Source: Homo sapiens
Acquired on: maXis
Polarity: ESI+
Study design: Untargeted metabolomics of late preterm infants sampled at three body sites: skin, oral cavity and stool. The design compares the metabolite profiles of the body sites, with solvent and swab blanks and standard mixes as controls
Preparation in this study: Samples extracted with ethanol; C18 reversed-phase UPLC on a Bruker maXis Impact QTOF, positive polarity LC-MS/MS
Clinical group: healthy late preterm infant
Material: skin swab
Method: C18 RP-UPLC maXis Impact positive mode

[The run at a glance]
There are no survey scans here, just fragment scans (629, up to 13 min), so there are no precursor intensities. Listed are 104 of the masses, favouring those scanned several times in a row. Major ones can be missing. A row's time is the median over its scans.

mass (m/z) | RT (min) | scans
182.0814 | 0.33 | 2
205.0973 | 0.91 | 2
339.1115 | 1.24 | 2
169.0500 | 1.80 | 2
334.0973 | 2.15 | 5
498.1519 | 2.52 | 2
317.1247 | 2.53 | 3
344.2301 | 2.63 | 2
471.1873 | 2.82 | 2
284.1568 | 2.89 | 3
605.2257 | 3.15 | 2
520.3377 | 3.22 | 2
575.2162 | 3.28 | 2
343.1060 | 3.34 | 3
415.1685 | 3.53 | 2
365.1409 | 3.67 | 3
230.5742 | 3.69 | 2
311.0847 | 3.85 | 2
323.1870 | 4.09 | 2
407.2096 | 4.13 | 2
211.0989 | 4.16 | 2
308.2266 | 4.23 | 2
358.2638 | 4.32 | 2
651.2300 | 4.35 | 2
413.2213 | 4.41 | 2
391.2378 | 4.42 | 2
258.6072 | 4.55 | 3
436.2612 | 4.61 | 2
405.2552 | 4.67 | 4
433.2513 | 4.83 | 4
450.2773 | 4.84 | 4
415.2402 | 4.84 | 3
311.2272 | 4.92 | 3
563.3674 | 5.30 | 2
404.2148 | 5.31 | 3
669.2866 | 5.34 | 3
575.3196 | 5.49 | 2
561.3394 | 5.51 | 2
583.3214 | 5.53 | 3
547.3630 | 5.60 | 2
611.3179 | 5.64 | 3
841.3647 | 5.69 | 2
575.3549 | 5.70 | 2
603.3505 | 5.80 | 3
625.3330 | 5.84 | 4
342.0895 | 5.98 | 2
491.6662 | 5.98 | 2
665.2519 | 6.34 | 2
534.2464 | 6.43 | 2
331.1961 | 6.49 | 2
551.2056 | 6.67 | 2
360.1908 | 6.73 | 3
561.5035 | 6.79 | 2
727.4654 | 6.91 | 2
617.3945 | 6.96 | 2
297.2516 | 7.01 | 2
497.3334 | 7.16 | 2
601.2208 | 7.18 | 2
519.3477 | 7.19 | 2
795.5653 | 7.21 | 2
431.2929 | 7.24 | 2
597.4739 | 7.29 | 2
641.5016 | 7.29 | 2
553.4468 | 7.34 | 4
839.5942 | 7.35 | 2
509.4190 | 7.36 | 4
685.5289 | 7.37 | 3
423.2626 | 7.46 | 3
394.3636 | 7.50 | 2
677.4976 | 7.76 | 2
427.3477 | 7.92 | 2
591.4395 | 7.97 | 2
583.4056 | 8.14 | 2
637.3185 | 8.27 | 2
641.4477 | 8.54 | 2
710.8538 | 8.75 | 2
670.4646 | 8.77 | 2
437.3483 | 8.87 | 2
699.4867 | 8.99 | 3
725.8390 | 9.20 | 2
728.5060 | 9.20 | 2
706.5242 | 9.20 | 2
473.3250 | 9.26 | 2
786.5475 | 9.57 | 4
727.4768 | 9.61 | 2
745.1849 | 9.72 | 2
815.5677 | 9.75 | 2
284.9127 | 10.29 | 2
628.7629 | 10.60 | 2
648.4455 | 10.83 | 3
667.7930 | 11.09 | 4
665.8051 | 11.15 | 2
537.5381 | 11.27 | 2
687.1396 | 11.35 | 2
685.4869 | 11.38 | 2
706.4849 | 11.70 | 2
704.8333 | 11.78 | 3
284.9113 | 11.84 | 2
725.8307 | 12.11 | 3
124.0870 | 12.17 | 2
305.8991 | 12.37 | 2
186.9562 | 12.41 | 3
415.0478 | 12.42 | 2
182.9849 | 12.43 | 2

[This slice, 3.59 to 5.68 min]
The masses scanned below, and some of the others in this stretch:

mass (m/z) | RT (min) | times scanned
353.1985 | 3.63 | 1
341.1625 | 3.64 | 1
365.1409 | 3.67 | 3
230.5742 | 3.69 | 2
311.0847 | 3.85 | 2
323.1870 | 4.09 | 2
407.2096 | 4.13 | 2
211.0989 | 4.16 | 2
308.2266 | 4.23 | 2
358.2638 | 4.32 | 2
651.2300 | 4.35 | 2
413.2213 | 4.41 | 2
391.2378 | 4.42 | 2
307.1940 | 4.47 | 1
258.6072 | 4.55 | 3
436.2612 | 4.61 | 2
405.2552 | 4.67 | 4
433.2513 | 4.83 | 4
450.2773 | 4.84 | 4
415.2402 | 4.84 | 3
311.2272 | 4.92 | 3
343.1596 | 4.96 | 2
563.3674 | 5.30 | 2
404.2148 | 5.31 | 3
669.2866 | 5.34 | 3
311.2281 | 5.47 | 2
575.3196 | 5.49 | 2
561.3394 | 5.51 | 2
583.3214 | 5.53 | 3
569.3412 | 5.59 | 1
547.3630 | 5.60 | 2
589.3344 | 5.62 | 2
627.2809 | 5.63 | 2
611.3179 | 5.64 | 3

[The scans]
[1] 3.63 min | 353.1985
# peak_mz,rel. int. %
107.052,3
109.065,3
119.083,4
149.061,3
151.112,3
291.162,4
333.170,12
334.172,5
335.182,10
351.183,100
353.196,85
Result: Tentative formulas, best first: C19H29O6+ 0.21. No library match.

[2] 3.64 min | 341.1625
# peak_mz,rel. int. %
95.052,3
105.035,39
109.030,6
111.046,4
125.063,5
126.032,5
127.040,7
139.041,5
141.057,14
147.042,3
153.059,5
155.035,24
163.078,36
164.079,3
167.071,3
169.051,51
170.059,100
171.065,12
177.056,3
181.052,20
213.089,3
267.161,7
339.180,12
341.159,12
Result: Tentative formulas, best first: C14H29O7S+ 0.23; C16H26N2O4P+ 0.10. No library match.

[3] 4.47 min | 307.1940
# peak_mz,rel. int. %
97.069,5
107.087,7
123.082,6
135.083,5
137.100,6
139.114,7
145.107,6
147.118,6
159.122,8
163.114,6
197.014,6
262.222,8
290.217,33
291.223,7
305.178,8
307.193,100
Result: Best ion formula, uncertain: C18H27O4+. This scan alone may not settle the call.

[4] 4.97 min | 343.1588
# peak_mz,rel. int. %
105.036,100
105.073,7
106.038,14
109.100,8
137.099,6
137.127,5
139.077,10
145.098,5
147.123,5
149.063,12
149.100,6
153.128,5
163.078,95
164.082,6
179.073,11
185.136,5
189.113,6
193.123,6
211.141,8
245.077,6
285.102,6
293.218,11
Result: Composition C20H23O5+; not identified further. This scan alone may not settle the call. Some main peaks are unassigned, so the spectrum may be mixed.

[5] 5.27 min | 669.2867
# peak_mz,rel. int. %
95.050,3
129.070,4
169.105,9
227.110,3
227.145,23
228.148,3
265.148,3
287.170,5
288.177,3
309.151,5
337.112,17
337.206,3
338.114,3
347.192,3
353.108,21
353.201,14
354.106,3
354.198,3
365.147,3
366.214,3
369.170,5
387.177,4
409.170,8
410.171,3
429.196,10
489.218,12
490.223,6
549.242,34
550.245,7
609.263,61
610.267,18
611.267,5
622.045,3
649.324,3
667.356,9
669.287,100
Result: Losses from the precursor: C2H4O2 to 609.263, C6H12O6 to 489.218. No formula scored well. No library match.

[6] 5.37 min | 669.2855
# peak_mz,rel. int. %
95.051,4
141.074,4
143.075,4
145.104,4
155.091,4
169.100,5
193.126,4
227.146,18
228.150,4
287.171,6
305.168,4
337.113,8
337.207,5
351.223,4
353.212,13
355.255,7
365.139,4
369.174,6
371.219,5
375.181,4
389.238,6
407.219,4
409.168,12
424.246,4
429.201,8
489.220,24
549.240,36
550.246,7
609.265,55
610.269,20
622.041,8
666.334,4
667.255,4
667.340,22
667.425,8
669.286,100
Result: Losses from the precursor: C2H4O2 to 609.265, C6H12O6 to 489.220. No formula scored well. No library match.

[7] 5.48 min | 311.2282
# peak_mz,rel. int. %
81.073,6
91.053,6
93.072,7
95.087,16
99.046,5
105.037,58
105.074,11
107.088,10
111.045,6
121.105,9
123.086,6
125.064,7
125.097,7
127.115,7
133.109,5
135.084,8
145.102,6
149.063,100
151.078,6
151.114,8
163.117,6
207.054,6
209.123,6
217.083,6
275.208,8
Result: Fragments with one fitting formula: 99.046 C5H7O2+, 95.087 C7H11+. No formula scored well. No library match.

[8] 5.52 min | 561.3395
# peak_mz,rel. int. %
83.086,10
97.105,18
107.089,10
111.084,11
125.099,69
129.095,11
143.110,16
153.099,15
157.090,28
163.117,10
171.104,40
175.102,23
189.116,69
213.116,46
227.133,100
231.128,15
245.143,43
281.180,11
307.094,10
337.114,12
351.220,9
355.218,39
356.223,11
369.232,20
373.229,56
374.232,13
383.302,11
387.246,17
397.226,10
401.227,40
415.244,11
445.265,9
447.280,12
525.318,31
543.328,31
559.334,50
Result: Losses from the precursor: H2O to 543.328, 2 H2O to 525.318. Fragments with one fitting formula: 83.086 C6H11+. No formula scored well. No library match.

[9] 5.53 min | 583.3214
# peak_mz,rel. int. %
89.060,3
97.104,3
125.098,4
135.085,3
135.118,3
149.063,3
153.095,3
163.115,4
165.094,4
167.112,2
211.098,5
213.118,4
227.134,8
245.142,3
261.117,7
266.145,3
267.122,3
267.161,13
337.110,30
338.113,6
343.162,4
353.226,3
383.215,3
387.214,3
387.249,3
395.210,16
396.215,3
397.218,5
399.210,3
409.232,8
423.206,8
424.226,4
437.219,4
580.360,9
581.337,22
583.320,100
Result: Fragments with one fitting formula: 135.118 C10H15+, 89.060 C4H9O2+. No formula scored well. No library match.

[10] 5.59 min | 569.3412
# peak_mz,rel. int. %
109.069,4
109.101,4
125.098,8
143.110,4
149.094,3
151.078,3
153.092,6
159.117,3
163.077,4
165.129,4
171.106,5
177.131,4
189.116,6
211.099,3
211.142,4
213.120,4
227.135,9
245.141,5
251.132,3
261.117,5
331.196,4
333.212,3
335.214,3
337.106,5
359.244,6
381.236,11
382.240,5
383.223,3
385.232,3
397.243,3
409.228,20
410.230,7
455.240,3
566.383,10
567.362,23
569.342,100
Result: Fragments with one fitting formula: 165.129 C11H17O+, 125.098 C8H13O+. No formula scored well. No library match.

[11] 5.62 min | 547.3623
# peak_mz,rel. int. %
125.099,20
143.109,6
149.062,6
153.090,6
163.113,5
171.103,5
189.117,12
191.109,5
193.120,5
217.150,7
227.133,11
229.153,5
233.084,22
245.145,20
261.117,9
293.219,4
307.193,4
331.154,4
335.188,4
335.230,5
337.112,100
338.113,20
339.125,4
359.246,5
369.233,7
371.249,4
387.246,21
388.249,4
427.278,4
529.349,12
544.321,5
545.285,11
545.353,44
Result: Losses from the precursor: H2O to 529.349. Fragments with one fitting formula: 143.109 C8H15O2+. No formula scored well. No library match.

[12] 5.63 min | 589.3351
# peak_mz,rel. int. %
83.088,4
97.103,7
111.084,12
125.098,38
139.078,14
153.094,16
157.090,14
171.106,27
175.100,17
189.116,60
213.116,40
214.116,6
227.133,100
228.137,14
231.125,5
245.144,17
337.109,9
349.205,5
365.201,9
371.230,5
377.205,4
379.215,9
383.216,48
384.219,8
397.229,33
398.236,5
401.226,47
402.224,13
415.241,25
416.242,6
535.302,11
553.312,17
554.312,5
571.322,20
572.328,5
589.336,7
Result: Losses from the precursor: H2O to 571.322, 2 H2O to 553.312, 3 H2O to 535.302. Fragments with one fitting formula: 97.103 C7H13+. No formula scored well. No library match.

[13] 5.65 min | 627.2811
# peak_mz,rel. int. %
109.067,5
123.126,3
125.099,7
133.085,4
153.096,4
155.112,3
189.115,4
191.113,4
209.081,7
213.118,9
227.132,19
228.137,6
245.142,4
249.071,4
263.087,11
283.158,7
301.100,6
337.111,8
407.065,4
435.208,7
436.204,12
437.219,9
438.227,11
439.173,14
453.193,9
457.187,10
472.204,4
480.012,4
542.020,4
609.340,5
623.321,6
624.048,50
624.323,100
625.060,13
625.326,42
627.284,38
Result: Best ion formula, uncertain: C29H48KO12+. Another ion of the same compound would help confirm this. Some main peaks are unassigned, so the spectrum may be mixed.

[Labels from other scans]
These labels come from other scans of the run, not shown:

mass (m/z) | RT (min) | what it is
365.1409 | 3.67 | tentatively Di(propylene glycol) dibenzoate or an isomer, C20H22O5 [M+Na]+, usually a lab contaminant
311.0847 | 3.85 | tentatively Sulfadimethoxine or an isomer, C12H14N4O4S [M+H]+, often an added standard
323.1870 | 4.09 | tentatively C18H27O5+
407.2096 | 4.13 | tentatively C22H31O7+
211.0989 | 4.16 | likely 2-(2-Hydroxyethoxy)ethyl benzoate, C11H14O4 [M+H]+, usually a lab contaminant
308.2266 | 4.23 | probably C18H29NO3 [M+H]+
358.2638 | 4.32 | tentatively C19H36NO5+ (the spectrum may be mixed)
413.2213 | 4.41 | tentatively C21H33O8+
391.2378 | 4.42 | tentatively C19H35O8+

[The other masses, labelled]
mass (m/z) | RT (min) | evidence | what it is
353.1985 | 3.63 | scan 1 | not assigned
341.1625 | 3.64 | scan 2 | not assigned
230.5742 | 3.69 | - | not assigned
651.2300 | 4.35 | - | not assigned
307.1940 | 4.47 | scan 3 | tentatively C18H27O4+
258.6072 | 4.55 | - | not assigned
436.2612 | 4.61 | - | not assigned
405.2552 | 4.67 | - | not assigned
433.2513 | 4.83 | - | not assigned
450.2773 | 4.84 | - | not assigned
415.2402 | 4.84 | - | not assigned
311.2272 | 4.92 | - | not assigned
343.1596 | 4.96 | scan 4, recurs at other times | probably C20H23O5+ (the spectrum may be mixed) (perhaps background, or a peak's tail)
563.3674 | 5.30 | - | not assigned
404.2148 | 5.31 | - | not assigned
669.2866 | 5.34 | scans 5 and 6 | not assigned
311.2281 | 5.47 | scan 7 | not assigned
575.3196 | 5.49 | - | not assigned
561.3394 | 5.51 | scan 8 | not assigned
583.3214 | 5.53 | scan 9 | not assigned
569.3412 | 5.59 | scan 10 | not assigned
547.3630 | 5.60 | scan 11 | not assigned
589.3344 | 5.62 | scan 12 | not assigned
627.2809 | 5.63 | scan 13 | tentatively C29H48KO12+ (the spectrum may be mixed)
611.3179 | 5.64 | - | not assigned